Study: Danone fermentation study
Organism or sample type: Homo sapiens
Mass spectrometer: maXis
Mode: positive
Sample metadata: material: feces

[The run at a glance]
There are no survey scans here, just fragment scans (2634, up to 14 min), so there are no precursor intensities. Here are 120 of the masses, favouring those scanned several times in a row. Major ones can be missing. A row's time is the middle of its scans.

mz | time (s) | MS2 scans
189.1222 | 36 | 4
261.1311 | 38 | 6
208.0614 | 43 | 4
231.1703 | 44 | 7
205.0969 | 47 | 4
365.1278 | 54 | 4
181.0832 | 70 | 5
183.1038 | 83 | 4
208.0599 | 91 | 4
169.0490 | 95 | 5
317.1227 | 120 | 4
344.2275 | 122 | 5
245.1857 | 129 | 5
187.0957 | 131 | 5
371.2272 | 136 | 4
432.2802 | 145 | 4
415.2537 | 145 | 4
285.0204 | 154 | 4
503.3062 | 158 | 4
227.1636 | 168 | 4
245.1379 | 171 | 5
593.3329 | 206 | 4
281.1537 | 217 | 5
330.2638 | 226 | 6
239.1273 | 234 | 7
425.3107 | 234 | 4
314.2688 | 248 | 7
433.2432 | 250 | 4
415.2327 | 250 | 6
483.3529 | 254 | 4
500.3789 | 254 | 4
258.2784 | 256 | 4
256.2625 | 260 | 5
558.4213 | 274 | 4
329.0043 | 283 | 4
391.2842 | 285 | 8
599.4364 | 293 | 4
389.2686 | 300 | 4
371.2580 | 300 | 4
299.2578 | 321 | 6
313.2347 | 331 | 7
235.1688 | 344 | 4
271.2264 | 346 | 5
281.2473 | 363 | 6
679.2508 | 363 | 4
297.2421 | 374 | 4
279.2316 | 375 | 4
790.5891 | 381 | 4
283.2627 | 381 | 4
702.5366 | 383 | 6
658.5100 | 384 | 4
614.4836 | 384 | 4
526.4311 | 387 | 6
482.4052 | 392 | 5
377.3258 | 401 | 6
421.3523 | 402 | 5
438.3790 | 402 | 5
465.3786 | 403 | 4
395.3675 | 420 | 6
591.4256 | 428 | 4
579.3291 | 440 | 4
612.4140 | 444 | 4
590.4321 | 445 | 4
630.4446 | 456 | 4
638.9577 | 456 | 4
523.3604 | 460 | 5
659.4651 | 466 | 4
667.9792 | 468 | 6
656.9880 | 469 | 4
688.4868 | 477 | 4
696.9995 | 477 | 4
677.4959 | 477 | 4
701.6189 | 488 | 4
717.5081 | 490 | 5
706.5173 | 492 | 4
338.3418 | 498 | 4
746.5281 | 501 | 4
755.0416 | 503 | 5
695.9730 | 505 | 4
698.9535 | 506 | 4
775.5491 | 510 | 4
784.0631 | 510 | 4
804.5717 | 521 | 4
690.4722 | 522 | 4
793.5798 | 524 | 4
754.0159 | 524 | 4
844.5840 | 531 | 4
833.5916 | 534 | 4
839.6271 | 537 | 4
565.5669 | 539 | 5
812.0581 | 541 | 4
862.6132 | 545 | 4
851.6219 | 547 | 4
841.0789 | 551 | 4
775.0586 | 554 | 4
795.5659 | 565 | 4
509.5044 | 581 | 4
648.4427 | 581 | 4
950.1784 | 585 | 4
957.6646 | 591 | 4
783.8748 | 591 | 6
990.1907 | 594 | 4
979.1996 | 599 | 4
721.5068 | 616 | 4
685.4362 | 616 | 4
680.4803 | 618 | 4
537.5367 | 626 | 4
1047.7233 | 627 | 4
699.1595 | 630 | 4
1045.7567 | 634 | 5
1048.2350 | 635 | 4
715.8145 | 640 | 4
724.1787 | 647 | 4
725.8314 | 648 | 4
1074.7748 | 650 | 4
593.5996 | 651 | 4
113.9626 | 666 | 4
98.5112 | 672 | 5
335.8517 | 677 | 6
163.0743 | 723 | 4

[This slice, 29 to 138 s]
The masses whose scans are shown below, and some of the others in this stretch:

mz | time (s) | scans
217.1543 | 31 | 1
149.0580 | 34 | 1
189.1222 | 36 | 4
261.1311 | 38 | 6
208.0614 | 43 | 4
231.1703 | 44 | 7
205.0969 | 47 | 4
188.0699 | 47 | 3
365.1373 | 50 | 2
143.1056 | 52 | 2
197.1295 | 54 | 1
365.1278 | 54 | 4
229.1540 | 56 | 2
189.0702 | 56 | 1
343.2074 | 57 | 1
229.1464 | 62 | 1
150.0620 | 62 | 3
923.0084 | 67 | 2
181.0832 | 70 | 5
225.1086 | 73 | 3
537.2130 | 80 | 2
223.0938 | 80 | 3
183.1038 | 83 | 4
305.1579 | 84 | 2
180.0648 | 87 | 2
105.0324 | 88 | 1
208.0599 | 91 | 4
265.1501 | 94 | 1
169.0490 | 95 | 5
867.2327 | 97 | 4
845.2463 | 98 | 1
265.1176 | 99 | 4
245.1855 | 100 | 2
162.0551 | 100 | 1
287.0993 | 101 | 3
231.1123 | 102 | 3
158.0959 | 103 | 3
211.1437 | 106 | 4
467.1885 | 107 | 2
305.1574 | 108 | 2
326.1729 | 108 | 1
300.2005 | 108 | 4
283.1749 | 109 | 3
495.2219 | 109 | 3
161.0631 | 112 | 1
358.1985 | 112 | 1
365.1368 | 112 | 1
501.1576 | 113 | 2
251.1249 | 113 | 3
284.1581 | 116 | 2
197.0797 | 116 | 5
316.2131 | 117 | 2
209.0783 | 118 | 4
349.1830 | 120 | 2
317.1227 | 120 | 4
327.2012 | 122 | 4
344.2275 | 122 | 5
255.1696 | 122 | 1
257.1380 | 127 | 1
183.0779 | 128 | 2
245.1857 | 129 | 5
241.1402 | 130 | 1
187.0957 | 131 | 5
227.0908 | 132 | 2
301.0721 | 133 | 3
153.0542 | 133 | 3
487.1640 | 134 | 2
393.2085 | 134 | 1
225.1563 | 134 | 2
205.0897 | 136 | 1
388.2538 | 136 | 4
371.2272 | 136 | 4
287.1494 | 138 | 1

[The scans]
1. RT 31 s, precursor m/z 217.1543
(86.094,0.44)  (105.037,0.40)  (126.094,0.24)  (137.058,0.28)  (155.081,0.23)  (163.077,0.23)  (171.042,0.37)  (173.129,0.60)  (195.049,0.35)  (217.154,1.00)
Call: Tentative composition C10H21N2O3+. The call may need more than this one scan.

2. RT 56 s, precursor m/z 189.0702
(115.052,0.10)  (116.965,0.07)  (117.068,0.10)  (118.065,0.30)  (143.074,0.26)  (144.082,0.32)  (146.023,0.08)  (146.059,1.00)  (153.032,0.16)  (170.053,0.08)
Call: By mass alone: 117.068 C9H9+.

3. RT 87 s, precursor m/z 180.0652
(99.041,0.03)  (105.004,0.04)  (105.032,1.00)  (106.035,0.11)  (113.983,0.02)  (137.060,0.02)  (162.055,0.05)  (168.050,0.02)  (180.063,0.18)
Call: Composition C9H10NO3+; not identified further. Estimated probability 1.00. Class: Benzene and substituted derivatives.
Peak formulas, by exact mass:
  180.063 = precursor
  162.055 = C9H8NO2+ loss of H2O
  105.032 = C7H5O+ loss of C2H5NO2

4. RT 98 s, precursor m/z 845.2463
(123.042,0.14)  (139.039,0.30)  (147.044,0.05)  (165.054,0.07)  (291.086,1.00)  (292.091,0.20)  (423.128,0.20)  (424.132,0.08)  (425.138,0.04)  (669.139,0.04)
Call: Composition C40H45O20+; not identified further. Estimated probability 0.94. Class: Flavonoids.
Peak formulas, by exact mass:
  669.139 = C32H29O16+ loss of C8H16O4
  423.128 = C20H23O10+
  291.086 = C15H15O6+
  165.054 = C9H9O3+
  139.039 = C7H7O3+

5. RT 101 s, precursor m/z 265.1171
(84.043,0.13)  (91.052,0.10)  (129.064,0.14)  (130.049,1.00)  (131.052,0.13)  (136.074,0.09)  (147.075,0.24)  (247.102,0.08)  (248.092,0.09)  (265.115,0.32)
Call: Neutral formula C13H16N2O4 ([M+H]+); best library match Phenylacetylglutamine, SMILES N=C(O)CCC(N=C(O)Cc1ccccc1)C(=O)O. Compound class: Organic acids and derivatives > Carboxylic acids and derivatives.
Peak formulas, by exact mass:
  265.115 = precursor
  136.074 = C8H10NO+ (piece *N=C(O)Cc1ccccc1)
  130.049 = C5H8NO3+ (piece *C(CCC(=N)O)C(=O)O)

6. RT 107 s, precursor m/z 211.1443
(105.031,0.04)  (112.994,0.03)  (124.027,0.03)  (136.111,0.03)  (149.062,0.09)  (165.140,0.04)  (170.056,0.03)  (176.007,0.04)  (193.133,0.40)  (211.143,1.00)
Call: Composition C11H19N2O2+; not identified further. Estimated probability 0.90.
Peak formulas, by exact mass:
  211.143 = precursor
  193.133 = C11H17N2O+ loss of H2O
  136.111 = C9H14N+ loss of C2H5NO2

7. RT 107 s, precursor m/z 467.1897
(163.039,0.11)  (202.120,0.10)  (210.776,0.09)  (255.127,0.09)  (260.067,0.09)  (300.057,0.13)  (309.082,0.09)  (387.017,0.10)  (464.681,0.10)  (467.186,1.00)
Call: Tentative composition C21H32NaO10+. A better scan would help confirm this.

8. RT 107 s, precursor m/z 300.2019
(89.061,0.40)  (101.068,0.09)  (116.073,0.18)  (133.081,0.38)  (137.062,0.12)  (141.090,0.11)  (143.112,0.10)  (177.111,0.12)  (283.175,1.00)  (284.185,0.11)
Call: Tentative composition C12H30NO7+. A better scan would help confirm this.

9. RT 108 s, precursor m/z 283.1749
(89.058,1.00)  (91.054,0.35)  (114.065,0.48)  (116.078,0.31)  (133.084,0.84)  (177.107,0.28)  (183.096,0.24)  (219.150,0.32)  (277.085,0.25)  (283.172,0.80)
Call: Tentative composition C12H27O7+. Much of the strong signal is not assigned to this ion.

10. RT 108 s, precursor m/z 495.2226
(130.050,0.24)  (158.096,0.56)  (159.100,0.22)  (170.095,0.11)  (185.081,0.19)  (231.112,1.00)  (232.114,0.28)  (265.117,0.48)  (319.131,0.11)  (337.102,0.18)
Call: By mass alone: 170.095 C12H12N+, 158.096 C11H12N+, 130.050 C5H8NO3+.

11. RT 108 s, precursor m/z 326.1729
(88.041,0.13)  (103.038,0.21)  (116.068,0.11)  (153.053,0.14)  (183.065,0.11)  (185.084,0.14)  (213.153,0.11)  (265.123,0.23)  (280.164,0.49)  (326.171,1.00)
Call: By mass alone: 103.038 C4H7O3+.

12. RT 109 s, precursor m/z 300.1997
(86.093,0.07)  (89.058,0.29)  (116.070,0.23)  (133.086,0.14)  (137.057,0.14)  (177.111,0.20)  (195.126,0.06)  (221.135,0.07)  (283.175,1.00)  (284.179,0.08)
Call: Tentative composition C12H30NO7+. A better scan would help confirm this. Estimated probability 0.76.
Peak formulas, by exact mass:
  283.175 = C12H27O7+ loss of NH3
  133.086 = C6H13O3+

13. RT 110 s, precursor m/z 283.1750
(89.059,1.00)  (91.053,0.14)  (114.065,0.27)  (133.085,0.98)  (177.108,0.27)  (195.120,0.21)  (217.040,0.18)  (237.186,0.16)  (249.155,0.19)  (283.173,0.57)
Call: [M+H]+ of C12H26O7; best candidate, uncertain: Hexaethylene glycol, OCCOCCOCCOCCOCCOCCO.

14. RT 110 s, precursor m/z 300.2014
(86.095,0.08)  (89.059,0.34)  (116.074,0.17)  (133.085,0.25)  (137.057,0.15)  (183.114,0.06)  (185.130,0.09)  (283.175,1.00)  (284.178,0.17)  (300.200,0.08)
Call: Comes out with scan 13, and together they fit one molecule, C12H26O7, as [M+H]+ there and [M+NH4]+ here. [M+NH4]+ of C12H26O7; best candidate, uncertain: Hexaethylene glycol, OCCOCCOCCOCCOCCOCCO. A better scan would help confirm this. Estimated probability 0.54.
Peak formulas, by exact mass:
  300.200 = precursor
  283.175 = C12H27O7+ loss of NH3
  133.085 = C6H13O3+
  89.059 = C4H9O2+
Possible structures for C12H26O7 [M+NH4]+ (probability):
  Hexaethylene glycol, OCCOCCOCCOCCOCCOCCO 0.54
  not listed 0.46

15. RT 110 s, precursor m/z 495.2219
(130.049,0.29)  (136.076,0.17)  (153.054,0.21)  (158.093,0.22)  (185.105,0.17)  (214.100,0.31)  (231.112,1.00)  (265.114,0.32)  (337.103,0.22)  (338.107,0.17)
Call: By mass alone: 153.054 C8H9O3+, 136.076 C8H10NO+, 130.049 C5H8NO3+. Often a marker: 136.076 (tyrosine immonium); isomers are possible.

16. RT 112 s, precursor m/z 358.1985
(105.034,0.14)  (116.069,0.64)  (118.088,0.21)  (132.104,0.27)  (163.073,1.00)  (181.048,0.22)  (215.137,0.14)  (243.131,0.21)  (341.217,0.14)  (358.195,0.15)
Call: By mass alone: 116.069 C5H10NO2+.

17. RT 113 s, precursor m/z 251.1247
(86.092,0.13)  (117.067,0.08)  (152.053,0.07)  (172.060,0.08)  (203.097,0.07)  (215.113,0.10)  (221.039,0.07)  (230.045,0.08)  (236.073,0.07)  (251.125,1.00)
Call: Tentative composition C12H20NaO4+. A better scan would help confirm this.

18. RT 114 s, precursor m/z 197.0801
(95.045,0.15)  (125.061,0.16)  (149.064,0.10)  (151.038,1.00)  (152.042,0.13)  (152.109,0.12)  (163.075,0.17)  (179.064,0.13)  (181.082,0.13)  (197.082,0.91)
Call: Precursor loses C2H6O to 151.038. Ranked ion formulas (unconfirmed): C10H13O4+, score 0.28.

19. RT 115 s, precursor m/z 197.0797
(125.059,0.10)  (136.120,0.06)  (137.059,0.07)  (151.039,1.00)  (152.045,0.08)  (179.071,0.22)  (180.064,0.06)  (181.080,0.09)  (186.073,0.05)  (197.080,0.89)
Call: Ion C10H13O4+, likely [M+H]+ of C10H12O4; structure open. A better scan would help confirm this. Estimated probability 0.87.
Peak formulas, by exact mass:
  197.080 = precursor
  151.039 = C8H7O3+ loss of C2H6O
  137.059 = C8H9O2+ loss of C2H4O2
  125.059 = C7H9O2+ loss of C3H4O2
Possible structures for C10H12O4 [M+H]+ (probability):
  beta-Hydroxypropiovanillone, COc1cc(C(=O)CCO)ccc1O 0.10
  not listed 0.90

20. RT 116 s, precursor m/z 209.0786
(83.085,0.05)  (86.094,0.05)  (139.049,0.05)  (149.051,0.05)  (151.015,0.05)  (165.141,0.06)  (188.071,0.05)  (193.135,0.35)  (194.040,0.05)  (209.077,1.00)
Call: Tentative composition C9H14NaO4+. A better scan would help confirm this.

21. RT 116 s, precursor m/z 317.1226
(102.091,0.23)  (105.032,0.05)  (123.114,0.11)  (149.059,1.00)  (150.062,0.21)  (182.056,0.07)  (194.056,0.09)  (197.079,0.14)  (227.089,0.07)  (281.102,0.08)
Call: Tentative composition C14H21O8+. The call may need more than this one scan. Estimated probability 0.70.
Peak formulas, by exact mass:
  227.089 = C11H15O5+ loss of C3H6O3
  197.079 = C10H13O4+ loss of C4H8O4
  149.059 = C9H9O2+ loss of C5H12O6
  105.032 = C7H5O+

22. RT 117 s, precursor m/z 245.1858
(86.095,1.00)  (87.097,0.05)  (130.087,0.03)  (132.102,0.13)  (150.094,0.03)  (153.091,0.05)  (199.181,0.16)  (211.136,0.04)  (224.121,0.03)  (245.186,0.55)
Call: Ranked ion formulas (unconfirmed): C12H25N2O3+, score 0.57. If right, neutral C12H24N2O3, [M+H]+. If C12H25N2O3+: assigned product ions: 153.091 C9H13O2+, 132.102 C6H14NO2+, 86.095 C5H12N+. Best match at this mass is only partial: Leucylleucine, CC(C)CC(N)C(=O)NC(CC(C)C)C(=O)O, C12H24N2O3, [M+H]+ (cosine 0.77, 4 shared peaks).

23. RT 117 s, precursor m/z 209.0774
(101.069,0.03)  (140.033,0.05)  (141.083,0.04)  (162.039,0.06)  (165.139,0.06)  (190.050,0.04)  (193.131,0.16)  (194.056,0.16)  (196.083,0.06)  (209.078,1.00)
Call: Tentative composition C9H14NaO4+. A better scan would help confirm this.

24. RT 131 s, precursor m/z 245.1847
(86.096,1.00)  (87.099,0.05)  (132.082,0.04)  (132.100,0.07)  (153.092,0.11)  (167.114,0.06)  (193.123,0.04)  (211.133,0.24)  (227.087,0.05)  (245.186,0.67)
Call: By mass alone: 86.096 C5H12N+. Often a marker: 86.096 (leucine or isoleucine immonium); isomers are possible. Ranked ion formulas (unconfirmed): C12H25N2O3+, score 0.18. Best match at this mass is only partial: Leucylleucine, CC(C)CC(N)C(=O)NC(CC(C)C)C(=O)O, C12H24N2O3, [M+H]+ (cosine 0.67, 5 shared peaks).

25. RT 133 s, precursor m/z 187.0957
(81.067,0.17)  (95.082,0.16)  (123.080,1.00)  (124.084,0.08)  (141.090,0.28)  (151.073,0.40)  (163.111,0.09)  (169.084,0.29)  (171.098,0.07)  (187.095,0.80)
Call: Ion C9H15O4+, likely [M+H]+ of C9H14O4; structure open. A better scan would help confirm this. Estimated probability 0.87.
Peak formulas, by exact mass:
  187.095 = precursor
  141.090 = C8H13O2+ loss of CH2O2
  123.080 = C8H11O+ loss of CH2O2 + H2O

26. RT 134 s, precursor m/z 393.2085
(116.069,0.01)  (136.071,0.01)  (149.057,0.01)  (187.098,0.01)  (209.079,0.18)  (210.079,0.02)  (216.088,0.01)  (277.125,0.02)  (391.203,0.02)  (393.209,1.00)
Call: Tentative composition C16H34NaO9+. This ion alone may not settle the call. Estimated probability 0.78.
Peak formulas, by exact mass:
  393.209 = precursor
  277.125 = C10H22NaO7+ loss of C6H12O2
  209.079 = C11H13O4+

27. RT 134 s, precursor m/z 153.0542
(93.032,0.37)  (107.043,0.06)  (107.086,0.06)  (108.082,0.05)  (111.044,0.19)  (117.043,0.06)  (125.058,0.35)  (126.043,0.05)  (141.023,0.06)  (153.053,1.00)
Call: Ion C8H9O3+, likely [M+H]+ of C8H8O3; structure open. Estimated probability 0.88.
Peak formulas, by exact mass:
  153.053 = precursor
  125.058 = C7H9O2+ loss of CO
  111.044 = C6H7O2+ loss of C2H2O
  93.032 = C6H5O+ loss of C2H4O2
Possible structures for C8H8O3 [M+H]+ (probability):
  Vanillin, COc1cc(C=O)ccc1O 0.19
  not listed 0.81

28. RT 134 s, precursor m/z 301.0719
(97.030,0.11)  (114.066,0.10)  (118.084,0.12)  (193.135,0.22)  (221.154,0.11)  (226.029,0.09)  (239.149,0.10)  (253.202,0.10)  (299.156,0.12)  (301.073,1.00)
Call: Tentative composition C16H14ClN2O2+. A better scan would help confirm this.

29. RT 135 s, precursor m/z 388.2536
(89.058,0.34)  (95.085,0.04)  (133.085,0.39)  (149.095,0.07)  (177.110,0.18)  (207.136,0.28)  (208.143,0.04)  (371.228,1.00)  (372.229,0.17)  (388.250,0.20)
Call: Tentative composition C16H38NO9+. A better scan would help confirm this.

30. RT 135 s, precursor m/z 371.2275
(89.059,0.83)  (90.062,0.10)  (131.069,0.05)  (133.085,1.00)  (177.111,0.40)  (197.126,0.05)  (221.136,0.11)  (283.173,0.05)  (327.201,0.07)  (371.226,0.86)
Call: Composition C16H35O9+; not identified further. Estimated probability 0.99. Class: Organooxygen compounds.
Peak formulas, by exact mass:
  371.226 = precursor
  327.201 = C14H31O8+ loss of C2H4O
  283.173 = C12H27O7+ loss of C4H8O2
  221.136 = C10H21O5+ loss of C6H14O4
  177.111 = C8H17O4+ loss of C8H18O5
  133.085 = C6H13O3+
  131.069 = C6H11O3+
  89.059 = C4H9O2+

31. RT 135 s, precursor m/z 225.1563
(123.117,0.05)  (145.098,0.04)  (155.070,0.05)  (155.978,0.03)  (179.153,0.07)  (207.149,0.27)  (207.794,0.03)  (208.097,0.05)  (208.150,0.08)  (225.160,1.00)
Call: Unassigned.

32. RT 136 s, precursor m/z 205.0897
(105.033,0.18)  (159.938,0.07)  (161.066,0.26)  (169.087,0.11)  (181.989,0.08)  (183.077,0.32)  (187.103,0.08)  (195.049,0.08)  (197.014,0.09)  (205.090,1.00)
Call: No confident match or formula.

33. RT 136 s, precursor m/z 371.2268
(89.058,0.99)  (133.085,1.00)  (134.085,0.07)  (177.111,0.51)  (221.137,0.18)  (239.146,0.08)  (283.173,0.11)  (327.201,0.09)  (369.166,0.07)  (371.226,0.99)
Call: Composition C16H35O9+; not identified further. A better scan would help confirm this. Estimated probability 0.97.
Peak formulas, by exact mass:
  371.226 = precursor
  327.201 = C14H31O8+ loss of C2H4O
  283.173 = C12H27O7+ loss of C4H8O2
  221.137 = C10H21O5+ loss of C6H14O4
  177.111 = C8H17O4+ loss of C8H18O5
  133.085 = C6H13O3+

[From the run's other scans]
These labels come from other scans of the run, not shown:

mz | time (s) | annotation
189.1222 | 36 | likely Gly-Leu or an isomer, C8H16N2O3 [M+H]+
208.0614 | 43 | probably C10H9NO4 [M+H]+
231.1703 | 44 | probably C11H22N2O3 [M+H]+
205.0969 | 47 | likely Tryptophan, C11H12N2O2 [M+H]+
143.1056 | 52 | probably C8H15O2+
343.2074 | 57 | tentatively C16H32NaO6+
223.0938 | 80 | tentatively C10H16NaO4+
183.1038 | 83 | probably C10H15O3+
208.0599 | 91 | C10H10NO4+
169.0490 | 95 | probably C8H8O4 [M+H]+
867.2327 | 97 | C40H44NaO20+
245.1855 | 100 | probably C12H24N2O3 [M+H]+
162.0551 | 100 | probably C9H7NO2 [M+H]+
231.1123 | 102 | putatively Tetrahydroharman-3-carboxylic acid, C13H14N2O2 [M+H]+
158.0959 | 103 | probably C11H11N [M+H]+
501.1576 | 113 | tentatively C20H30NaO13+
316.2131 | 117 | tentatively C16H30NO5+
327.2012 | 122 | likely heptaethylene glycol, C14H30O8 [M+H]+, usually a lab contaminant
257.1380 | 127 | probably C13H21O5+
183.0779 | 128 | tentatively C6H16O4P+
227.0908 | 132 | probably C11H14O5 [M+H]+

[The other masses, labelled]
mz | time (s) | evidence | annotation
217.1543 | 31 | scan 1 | tentatively C10H21N2O3+
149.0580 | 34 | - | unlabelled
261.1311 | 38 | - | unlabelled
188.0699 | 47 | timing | probably [M+H-NH3]+ of the molecule that gives 205.0969 (likely Tryptophan)
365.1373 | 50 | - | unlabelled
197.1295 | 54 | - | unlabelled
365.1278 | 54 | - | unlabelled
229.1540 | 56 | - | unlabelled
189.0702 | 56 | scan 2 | unlabelled
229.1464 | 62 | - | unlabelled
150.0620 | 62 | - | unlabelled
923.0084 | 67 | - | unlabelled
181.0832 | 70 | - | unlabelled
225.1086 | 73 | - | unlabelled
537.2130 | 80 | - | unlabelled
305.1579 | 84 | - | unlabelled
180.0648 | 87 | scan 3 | C9H10NO3+
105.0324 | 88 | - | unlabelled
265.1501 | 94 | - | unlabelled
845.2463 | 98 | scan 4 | C40H45O20+
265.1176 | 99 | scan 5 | putatively Phenylacetylglutamine, C13H16N2O4 [M+H]+
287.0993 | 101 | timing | probably [M+Na]+ of the molecule that gives 265.1176 (putatively Phenylacetylglutamine)
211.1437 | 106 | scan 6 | C11H19N2O2+
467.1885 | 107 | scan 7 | tentatively C21H32NaO10+
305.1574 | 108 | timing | probably [M+Na]+ of the molecule that gives 283.1749 (tentatively Hexaethylene glycol), usually a lab contaminant
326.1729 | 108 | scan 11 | unlabelled
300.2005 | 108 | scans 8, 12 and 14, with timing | probably [M+NH4]+ of the molecule that gives 283.1749 (tentatively Hexaethylene glycol), usually a lab contaminant
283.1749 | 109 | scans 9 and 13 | tentatively Hexaethylene glycol, C12H26O7 [M+H]+, usually a lab contaminant
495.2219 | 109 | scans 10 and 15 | unlabelled
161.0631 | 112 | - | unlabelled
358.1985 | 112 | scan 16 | unlabelled
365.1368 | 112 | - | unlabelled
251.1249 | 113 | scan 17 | tentatively C12H20NaO4+
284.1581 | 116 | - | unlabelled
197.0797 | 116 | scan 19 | probably C10H12O4 [M+H]+
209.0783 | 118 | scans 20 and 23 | tentatively C9H14NaO4+
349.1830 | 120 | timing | probably [M+Na]+ of the molecule that gives 327.2012 (likely heptaethylene glycol), usually a lab contaminant
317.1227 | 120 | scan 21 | tentatively C14H21O8+
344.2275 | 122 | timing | probably [M+NH4]+ of the molecule that gives 327.2012 (likely heptaethylene glycol), usually a lab contaminant
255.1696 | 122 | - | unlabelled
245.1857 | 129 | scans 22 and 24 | unlabelled
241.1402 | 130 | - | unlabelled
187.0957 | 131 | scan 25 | probably C9H14O4 [M+H]+
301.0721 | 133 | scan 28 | tentatively C16H14ClN2O2+
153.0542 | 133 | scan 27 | probably C8H8O3 [M+H]+
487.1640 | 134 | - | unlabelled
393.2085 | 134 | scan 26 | tentatively C16H34NaO9+
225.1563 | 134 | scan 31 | unlabelled
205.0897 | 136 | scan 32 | unlabelled
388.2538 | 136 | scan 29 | tentatively C16H38NO9+
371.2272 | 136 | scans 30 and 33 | C16H35O9+, in a PEG-type series, so probably a contaminant
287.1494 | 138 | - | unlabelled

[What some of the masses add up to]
- At 47 s, 2 masses probably come from one molecule, likely Tryptophan (C11H12N2O2): 205.0969 [M+H]+ and 188.0699 [M+H-NH3]+.
- At 99 s, 2 masses probably come from one molecule, putatively Phenylacetylglutamine (C13H16N2O4): 265.1176 [M+H]+ and 287.0993 [M+Na]+.
- At 109 s, 3 masses probably come from one molecule, tentatively Hexaethylene glycol (C12H26O7), usually a lab contaminant: 283.1749 [M+H]+, 305.1574 [M+Na]+ and 300.2005 [M+NH4]+.
- At 122 s, 3 masses probably come from one molecule, likely heptaethylene glycol (C14H30O8), usually a lab contaminant: 327.2012 [M+H]+, 349.1830 [M+Na]+ and 344.2275 [M+NH4]+.